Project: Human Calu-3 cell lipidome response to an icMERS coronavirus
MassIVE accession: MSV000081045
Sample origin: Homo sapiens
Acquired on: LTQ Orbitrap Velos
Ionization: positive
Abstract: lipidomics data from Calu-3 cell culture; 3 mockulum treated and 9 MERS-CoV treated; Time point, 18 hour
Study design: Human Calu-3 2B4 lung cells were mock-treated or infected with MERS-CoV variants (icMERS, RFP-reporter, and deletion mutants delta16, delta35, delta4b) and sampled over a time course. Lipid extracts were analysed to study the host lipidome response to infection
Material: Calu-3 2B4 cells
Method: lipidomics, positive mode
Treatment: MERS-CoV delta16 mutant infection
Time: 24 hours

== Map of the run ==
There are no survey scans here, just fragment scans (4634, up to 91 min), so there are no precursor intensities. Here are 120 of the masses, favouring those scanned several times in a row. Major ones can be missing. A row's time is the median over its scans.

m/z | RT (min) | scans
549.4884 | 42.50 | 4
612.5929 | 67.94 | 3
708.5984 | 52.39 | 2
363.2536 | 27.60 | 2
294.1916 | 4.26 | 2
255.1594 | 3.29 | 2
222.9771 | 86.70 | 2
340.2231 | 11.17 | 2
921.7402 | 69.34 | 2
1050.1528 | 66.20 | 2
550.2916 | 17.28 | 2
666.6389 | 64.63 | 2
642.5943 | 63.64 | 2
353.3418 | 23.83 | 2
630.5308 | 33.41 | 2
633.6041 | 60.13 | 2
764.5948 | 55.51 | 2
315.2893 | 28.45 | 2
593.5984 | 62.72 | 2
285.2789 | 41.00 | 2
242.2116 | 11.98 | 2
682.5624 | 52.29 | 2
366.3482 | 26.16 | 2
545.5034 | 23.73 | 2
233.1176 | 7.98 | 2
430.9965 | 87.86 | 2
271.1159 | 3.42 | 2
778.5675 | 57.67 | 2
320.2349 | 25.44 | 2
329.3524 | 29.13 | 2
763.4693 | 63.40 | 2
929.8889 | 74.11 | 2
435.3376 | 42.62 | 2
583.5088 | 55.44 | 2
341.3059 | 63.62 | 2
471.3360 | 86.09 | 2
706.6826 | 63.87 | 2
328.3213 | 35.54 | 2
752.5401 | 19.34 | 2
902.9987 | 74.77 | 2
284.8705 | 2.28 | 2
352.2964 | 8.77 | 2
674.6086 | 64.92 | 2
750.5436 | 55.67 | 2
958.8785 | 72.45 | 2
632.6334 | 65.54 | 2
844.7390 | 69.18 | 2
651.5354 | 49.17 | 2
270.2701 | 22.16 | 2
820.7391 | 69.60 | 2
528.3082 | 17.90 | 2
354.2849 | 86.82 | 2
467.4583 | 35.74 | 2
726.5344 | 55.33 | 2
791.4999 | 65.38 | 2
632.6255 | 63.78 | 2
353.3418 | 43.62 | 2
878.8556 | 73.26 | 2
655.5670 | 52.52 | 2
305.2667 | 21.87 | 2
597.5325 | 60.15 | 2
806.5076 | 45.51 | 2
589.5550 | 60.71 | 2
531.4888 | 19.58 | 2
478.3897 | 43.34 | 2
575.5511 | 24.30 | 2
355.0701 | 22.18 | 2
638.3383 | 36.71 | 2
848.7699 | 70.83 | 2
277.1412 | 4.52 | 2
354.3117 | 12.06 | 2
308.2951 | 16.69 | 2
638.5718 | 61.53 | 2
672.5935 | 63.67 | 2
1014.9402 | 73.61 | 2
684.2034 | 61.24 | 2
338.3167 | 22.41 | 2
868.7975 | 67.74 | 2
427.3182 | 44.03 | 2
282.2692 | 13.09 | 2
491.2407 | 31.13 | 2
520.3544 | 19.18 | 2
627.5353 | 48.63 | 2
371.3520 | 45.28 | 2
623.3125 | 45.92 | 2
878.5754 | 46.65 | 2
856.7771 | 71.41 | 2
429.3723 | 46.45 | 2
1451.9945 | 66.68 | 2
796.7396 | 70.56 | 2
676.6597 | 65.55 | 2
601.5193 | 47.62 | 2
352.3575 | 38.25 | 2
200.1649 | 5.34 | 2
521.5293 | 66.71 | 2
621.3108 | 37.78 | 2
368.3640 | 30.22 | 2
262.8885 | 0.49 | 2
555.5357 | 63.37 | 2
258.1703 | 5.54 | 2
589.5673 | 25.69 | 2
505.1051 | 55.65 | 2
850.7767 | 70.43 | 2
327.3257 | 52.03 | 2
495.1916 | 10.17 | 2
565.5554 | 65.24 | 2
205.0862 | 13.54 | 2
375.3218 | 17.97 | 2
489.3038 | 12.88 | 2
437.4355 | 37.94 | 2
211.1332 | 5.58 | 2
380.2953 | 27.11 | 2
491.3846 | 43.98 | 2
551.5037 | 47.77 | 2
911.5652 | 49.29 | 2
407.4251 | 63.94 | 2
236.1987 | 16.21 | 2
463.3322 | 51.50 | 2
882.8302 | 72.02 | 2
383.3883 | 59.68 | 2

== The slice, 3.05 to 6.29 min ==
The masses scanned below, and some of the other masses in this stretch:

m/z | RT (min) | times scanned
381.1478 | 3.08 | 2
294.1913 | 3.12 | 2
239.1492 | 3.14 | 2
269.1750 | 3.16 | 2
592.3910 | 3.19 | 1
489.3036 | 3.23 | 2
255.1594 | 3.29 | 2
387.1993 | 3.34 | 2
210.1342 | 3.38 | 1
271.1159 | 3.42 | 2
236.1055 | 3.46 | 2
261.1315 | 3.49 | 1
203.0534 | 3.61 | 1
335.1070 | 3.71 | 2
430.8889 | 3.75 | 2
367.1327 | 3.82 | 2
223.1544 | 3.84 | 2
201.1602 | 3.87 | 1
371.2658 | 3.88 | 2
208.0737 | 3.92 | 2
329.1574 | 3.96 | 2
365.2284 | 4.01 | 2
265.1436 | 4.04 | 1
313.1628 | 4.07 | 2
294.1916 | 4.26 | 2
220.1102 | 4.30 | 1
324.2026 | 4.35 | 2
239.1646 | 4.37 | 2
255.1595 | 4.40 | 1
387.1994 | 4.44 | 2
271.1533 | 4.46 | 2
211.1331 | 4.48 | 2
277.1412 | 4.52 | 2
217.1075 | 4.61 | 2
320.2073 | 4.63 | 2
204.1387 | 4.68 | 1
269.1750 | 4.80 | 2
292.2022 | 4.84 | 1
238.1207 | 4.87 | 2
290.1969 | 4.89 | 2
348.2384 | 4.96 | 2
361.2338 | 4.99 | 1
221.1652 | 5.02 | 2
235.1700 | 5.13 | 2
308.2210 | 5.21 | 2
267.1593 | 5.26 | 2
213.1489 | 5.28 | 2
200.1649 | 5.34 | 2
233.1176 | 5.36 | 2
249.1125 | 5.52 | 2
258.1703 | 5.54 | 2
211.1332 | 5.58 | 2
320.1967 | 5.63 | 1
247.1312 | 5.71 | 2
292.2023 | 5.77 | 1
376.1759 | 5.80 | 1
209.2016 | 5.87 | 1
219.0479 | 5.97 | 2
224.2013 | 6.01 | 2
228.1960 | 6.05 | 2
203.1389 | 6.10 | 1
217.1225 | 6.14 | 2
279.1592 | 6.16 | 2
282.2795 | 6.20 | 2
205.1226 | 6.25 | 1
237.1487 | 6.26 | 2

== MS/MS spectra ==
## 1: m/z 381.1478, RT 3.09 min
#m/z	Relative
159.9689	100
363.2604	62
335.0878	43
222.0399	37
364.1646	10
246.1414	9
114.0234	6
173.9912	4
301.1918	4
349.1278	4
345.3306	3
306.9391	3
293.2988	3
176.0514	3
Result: Ion formula C18H25N2O5S+; adduct and structure open. This scan alone may not settle the call.

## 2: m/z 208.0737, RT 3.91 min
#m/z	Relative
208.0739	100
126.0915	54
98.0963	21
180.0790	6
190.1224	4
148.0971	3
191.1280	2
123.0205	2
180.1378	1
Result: Candidate ion formulas, none certain: C7H15NO4P+, score 0.34. Losses from the precursor: CO to 180.0790. Low-mass fragments fit 148.0971 C6H14NO3+, 126.0915 C7H12NO+, 98.0963 C6H12N+.

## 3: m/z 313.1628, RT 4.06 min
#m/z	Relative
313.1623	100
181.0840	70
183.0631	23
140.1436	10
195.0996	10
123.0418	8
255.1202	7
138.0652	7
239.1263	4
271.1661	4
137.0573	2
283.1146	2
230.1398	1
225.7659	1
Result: C14H26NaO6+; most likely C14H26O6 as [M+Na]+. No structure assigned. Confidence 0.86.
Peaks:
- m/z 313.1623 C14H26NaO6+ precursor
- m/z 255.1202 C11H20NaO5+ loss of C3H6O
- m/z 239.1263 C11H20NaO4+ loss of C3H6O2
- m/z 195.0996 C9H16NaO3+ loss of C5H10O3
- m/z 183.0631 C7H12NaO4+ loss of C7H14O2
- m/z 181.0840 C8H14NaO3+ loss of C6H12O3
- m/z 123.0418 C5H8NaO2+ loss of C9H18O4

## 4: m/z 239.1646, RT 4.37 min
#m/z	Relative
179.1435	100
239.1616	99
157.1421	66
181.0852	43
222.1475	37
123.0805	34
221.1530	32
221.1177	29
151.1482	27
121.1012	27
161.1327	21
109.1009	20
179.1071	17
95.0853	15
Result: C14H23O3+; most likely C14H22O3 as [M+H]+. No structure assigned. Confidence 0.84.
Peaks:
- m/z 221.1530 C14H21O2+ loss of H2O
- m/z 179.1435 C12H19O+ loss of C2H4O2
- m/z 179.1071 C11H15O2+ loss of C3H8O
- m/z 161.1327 C12H17+ loss of C2H6O3
- m/z 151.1482 C11H19+ loss of C3H4O3
- m/z 123.0805 C8H11O+ loss of C6H12O2
- m/z 121.1012 C9H13+ loss of C5H10O3
- m/z 109.1009 C8H13+ loss of C6H10O3
- m/z 95.0853 C7H11+ loss of C7H12O3

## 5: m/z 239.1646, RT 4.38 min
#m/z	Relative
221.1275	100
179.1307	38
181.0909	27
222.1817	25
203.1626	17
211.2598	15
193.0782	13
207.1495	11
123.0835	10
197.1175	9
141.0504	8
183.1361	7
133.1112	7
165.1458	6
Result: Ion formula C14H23O3+; adduct and structure open. This scan alone may not settle the call. Much of the strong signal is not assigned to this ion.

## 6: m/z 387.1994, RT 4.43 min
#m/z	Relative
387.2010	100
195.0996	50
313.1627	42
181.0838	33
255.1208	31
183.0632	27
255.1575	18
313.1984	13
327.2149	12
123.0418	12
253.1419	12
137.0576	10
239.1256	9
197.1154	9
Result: C17H32NaO8+; most likely C17H32O8 as [M+Na]+. No structure assigned. Confidence 0.85.
Peaks:
- m/z 387.2010 C17H32NaO8+ precursor
- m/z 313.1984 C15H30NaO5+ loss of C2H2O3
- m/z 313.1627 C14H26NaO6+ loss of C3H6O2
- m/z 255.1575 C12H24NaO4+ loss of C5H8O4
- m/z 255.1208 C11H20NaO5+ loss of C6H12O3
- m/z 253.1419 C12H22NaO4+ loss of C5H10O4
- m/z 239.1256 C11H20NaO4+ loss of C6H12O4
- m/z 197.1154 C9H18NaO3+ loss of C8H14O5
- m/z 195.0996 C9H16NaO3+ loss of C8H16O5
- m/z 183.0632 C7H12NaO4+
- m/z 181.0838 C8H14NaO3+
- m/z 137.0576 C6H10NaO2+
- m/z 123.0418 C5H8NaO2+

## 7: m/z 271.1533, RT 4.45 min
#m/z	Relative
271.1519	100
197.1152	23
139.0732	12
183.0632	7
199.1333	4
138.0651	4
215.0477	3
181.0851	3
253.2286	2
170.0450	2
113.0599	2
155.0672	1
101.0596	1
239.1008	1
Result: Low-mass fragments fit 113.0599 C6H9O2+, 101.0596 C5H9O2+.

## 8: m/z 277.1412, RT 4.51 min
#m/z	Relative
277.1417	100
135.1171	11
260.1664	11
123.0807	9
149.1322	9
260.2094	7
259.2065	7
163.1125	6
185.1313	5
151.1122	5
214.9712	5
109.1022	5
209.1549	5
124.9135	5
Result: Ion formula probably C14H22NaO4+. This scan alone may not settle the call. Confidence 0.73.
Peaks:
- m/z 277.1417 C14H22NaO4+ precursor
- m/z 163.1125 C11H15O+ loss of C3H7NaO3
- m/z 151.1122 C10H15O+ loss of C4H7NaO3
- m/z 149.1322 C11H17+ loss of C3H5NaO4
- m/z 135.1171 C10H15+ loss of C4H7NaO4
- m/z 123.0807 C8H11O+ loss of C6H11NaO3
- m/z 109.1022 C8H13+ loss of C6H9NaO4

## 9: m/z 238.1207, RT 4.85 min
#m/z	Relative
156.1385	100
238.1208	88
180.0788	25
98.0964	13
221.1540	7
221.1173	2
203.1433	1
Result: Candidate ion formulas, none certain: C9H21NO4P+, score 0.17. Low-mass fragments fit 156.1385 C9H18NO+, 98.0964 C6H12N+.

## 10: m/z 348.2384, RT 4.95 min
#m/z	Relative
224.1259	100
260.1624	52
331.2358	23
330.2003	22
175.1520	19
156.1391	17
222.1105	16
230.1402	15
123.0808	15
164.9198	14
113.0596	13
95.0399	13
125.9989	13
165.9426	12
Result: Ion formula C17H34NO6+; adduct and structure open. This scan alone may not settle the call. Confidence 0.97.
Peaks:
- m/z 156.1391 C9H18NO+ loss of C8H16O5
- m/z 123.0808 C8H11O+
- m/z 113.0596 C6H9O2+

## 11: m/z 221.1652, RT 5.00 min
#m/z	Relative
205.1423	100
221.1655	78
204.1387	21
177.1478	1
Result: Ion formula probably C13H21N2O+. Much of the strong signal is not assigned to this ion.

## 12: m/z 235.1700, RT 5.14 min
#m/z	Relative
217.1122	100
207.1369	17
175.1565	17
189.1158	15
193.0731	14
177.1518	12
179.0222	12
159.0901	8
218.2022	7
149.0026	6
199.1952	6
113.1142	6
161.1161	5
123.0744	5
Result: Ion formula probably C15H23O2+. This scan alone may not settle the call. Much of the strong signal is not assigned to this ion.

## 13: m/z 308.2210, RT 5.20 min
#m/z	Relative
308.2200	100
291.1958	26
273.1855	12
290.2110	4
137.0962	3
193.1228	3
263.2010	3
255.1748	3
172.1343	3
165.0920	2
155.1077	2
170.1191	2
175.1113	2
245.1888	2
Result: Candidate ion formulas, none certain: C18H30NO3+, score 0.89. If C18H30NO3+: peaks explained: 291.1958 C18H27O3+, 290.2110 C18H28NO2+, 273.1855 C18H25O2+, 263.2010 C17H27O2+, 255.1748 C18H23O+, 193.1228 C12H17O2+, 175.1113 C12H15O+, 172.1343 C9H18NO2+, 165.0920 C10H13O2+, 155.1077 C9H15O2+, 137.0962 C9H13O+. Losses from the precursor: NH3 to 291.1958, H2O to 290.2110, CH3NO to 263.2010.

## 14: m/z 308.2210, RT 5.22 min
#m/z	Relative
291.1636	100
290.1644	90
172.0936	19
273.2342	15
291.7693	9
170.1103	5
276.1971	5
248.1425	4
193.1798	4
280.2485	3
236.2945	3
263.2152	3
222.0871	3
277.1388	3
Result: Ion formula C18H30NO3+; adduct and structure open. This scan alone may not settle the call. Much of the strong signal is not assigned to this ion.

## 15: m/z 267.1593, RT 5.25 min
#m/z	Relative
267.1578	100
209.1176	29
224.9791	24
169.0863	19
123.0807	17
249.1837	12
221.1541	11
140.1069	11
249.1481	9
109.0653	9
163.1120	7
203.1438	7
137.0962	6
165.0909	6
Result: Losses from the precursor: H2O to 249.1481, CH2O2 to 221.1541, CH2O2 + H2O to 203.1438. Low-mass fragments fit 163.1120 C11H15O+, 137.0962 C9H13O+, 123.0807 C8H11O+, 109.0653 C7H9O+.

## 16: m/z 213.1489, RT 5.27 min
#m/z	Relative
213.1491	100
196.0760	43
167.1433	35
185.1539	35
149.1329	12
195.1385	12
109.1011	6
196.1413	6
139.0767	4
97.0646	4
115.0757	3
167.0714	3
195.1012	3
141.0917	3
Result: Ion formula C12H21O3+; adduct and structure open. Confidence 0.93.
Peaks:
- m/z 213.1491 C12H21O3+ precursor
- m/z 195.1385 C12H19O2+ loss of H2O
- m/z 185.1539 C11H21O2+ loss of CO
- m/z 167.1433 C11H19O+ loss of CH2O2
- m/z 149.1329 C11H17+ loss of CH2O2 + H2O
- m/z 141.0917 C8H13O2+ loss of C4H8O
- m/z 115.0757 C6H11O2+ loss of C6H10O
- m/z 109.1011 C8H13+ loss of C4H8O3
- m/z 97.0646 C6H9O+ loss of C6H12O2
Chance of each structure for C12H20O3 [M+H]+:
- 4-methyl-3-oxo-2-pentylcyclopentane-1-carboxylic acid, CCCCCC1C(=O)C(C)CC1C(=O)O: 0.11
- something else: 0.89

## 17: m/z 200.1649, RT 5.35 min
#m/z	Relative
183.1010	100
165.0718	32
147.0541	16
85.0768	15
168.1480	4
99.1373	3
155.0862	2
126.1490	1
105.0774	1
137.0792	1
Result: Ion formula probably C11H22NO2+. Much of the strong signal is not assigned to this ion.

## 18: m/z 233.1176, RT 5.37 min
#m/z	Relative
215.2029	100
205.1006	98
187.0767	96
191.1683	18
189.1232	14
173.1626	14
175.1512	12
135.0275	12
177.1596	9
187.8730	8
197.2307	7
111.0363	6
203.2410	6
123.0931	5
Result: Ion formula C14H17O3+; adduct and structure open. This scan alone may not settle the call. Much of the strong signal is not assigned to this ion.

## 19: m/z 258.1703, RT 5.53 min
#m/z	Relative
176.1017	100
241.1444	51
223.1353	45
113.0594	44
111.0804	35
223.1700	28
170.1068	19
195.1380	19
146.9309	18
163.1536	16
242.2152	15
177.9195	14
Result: Ion formula probably C13H24NO4+.

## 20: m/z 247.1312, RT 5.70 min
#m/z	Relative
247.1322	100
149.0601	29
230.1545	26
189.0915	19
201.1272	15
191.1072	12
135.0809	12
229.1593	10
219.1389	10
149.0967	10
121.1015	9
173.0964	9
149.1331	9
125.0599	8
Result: Ion formula probably C15H19O3+. Confidence 0.89.
Peaks:
- m/z 247.1322 C15H19O3+ precursor
- m/z 219.1389 C14H19O2+ loss of CO
- m/z 201.1272 C14H17O+ loss of CH2O2
- m/z 191.1072 C12H15O2+ loss of C3H4O
- m/z 189.0915 C12H13O2+ loss of C3H6O
- m/z 173.0964 C12H13O+ loss of C3H6O2
- m/z 149.1331 C11H17+ loss of C4H2O3
- m/z 149.0967 C10H13O+ loss of C5H6O2
- m/z 149.0601 C9H9O2+ loss of C6H10O
- m/z 135.0809 C9H11O+ loss of C6H8O2
- m/z 125.0599 C7H9O2+ loss of C8H10O
- m/z 121.1015 C9H13+ loss of C6H6O3

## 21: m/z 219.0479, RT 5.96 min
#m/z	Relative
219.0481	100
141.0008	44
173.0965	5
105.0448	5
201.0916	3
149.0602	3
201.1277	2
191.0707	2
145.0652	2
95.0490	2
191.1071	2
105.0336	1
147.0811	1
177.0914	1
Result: Likely Diphenylsulfone, O=S(=O)(c1ccccc1)c1ccccc1 (C12H10O2S, [M+H]+). Confidence 0.89.
Peaks:
- m/z 219.0481 C12H11O2S+ precursor
- m/z 149.0602 C9H9O2+ loss of C3H2S
- m/z 145.0652 C10H9O+ loss of C2H2OS
- m/z 141.0008 C6H5O2S+ (piece *S(=O)(=O)c1ccccc1)
- m/z 95.0490 C6H7O+ loss of C6H4OS
Chance of each structure for C12H10O2S [M+H]+:
- Diphenylsulfone, O=S(=O)(c1ccccc1)c1ccccc1: 0.89
- something else: 0.11

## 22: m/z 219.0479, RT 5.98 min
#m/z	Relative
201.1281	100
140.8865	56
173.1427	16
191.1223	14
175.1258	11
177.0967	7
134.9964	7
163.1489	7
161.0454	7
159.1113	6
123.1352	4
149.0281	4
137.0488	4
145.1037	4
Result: Ion formula C12H11O2S+; adduct and structure open. This scan alone may not settle the call. Much of the strong signal is not assigned to this ion.

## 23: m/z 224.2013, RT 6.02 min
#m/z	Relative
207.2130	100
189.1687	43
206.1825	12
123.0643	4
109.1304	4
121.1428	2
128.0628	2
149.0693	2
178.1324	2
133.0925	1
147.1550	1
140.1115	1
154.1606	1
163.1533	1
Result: Ion formula C14H26NO+; adduct and structure open. This scan alone may not settle the call. Much of the strong signal is not assigned to this ion.

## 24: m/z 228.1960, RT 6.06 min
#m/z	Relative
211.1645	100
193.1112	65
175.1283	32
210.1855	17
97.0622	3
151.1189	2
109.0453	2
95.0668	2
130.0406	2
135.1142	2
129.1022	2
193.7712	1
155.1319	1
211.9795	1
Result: Ion formula C13H26NO2+; adduct and structure open. This scan alone may not settle the call. Much of the strong signal is not assigned to this ion.

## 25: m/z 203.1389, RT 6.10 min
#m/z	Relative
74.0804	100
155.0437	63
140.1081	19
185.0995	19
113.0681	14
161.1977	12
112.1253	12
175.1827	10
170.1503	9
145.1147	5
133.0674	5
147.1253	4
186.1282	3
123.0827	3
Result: Ion formula probably C9H19N2O3+. This scan alone may not settle the call. Much of the strong signal is not assigned to this ion.

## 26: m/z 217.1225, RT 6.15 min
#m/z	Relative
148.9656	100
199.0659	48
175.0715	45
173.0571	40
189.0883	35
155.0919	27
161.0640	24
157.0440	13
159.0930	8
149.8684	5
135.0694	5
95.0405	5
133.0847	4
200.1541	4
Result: Ion formula C14H17O2+; adduct and structure open. This scan alone may not settle the call. Much of the strong signal is not assigned to this ion.

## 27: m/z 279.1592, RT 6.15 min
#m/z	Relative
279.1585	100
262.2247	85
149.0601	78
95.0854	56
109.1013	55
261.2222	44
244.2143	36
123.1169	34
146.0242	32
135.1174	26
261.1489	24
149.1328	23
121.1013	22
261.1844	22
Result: Ion formula C16H23O4+; adduct and structure open. Confidence 0.97.
Peaks:
- m/z 279.1585 C16H23O4+ precursor
- m/z 261.1489 C16H21O3+ loss of H2O
- m/z 149.1328 C11H17+ loss of C5H6O4
- m/z 149.0601 C9H9O2+ loss of C7H14O2
- m/z 135.1174 C10H15+ loss of C6H8O4
- m/z 123.1169 C9H15+ loss of C7H8O4
- m/z 121.1013 C9H13+ loss of C7H10O4
- m/z 109.1013 C8H13+ loss of C8H10O4
- m/z 95.0854 C7H11+ loss of C9H12O4

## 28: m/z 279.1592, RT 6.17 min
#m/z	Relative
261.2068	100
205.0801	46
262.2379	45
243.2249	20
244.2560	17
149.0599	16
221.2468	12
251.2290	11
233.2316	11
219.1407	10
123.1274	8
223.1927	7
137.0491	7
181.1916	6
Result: Ion formula probably C16H23O4+. Much of the strong signal is not assigned to this ion.

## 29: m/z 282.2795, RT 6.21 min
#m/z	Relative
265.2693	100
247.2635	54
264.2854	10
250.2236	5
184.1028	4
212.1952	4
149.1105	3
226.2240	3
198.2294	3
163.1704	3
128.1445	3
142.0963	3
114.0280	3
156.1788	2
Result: Ion formula probably C18H36NO+. Much of the strong signal is not assigned to this ion.

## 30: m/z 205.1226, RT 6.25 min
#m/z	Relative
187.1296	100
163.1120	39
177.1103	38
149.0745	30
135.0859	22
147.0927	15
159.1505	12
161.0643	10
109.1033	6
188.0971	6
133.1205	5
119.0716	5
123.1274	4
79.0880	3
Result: Ion formula C13H17O2+; adduct and structure open. This scan alone may not settle the call. Much of the strong signal is not assigned to this ion.

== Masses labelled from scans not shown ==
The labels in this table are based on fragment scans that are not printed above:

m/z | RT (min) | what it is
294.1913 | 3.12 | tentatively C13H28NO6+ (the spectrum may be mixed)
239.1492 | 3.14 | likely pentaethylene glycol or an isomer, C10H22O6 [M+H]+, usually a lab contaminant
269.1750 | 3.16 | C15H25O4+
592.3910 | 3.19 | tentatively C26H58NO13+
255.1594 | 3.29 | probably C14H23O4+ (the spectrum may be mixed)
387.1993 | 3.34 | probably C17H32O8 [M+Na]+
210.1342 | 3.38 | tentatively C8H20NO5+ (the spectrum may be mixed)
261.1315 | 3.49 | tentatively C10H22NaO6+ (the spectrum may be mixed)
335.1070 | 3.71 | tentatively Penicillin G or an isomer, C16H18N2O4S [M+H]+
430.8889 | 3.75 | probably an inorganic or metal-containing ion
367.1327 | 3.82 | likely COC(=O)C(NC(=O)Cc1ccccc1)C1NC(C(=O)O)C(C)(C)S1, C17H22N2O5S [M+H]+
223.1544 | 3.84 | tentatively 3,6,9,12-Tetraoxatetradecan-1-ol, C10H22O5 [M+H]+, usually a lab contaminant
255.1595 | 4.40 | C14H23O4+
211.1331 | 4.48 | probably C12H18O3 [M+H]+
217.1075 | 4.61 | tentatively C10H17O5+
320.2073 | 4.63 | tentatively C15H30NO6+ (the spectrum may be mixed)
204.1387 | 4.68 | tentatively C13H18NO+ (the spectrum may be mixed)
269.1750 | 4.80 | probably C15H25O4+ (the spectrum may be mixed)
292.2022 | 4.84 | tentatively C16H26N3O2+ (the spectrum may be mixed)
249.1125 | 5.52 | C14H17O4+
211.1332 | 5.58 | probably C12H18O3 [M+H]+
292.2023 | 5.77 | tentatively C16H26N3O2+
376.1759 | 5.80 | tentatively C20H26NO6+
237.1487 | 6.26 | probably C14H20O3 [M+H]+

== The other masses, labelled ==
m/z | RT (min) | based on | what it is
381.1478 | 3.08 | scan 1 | probably C18H25N2O5S+
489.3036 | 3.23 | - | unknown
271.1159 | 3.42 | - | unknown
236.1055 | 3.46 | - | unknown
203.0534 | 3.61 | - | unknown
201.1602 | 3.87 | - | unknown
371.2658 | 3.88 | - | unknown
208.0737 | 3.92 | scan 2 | unknown
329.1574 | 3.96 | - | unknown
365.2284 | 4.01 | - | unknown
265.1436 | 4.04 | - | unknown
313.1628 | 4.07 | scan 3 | probably C14H26O6 [M+Na]+
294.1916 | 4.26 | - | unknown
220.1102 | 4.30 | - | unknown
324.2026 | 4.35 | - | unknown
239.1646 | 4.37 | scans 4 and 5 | probably C14H22O3 [M+H]+
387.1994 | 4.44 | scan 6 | probably C17H32O8 [M+Na]+
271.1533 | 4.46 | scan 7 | unknown
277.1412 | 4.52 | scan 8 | tentatively C14H22NaO4+
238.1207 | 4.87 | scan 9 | unknown
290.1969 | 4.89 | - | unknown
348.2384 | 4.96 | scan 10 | probably C17H34NO6+
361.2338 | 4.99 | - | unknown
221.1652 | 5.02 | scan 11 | tentatively C13H21N2O+ (the spectrum may be mixed)
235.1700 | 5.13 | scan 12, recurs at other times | tentatively C15H23O2+ (the spectrum may be mixed) (perhaps background, or a peak's tail)
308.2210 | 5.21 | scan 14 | probably C18H30NO3+ (the spectrum may be mixed)
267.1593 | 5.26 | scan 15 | unknown
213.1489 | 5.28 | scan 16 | C12H21O3+
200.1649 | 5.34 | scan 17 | tentatively C11H22NO2+ (the spectrum may be mixed)
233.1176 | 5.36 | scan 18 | probably C14H17O3+ (the spectrum may be mixed)
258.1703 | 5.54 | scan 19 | tentatively C13H24NO4+
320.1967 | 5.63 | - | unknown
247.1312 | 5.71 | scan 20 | tentatively C15H19O3+
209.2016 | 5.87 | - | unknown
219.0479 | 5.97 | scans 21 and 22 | likely Diphenylsulfone, C12H10O2S [M+H]+, usually a lab contaminant
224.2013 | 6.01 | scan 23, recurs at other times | probably C14H26NO+ (the spectrum may be mixed) (perhaps background, or a peak's tail)
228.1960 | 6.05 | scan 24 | probably C13H26NO2+ (the spectrum may be mixed)
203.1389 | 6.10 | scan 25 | tentatively C9H19N2O3+ (the spectrum may be mixed)
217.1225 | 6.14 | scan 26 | probably C14H17O2+ (the spectrum may be mixed)
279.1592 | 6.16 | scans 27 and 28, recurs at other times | C16H23O4+ (perhaps background, or a peak's tail)
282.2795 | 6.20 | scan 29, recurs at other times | tentatively C18H36NO+ (the spectrum may be mixed) (perhaps background, or a peak's tail)
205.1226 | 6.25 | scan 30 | probably C13H17O2+ (the spectrum may be mixed)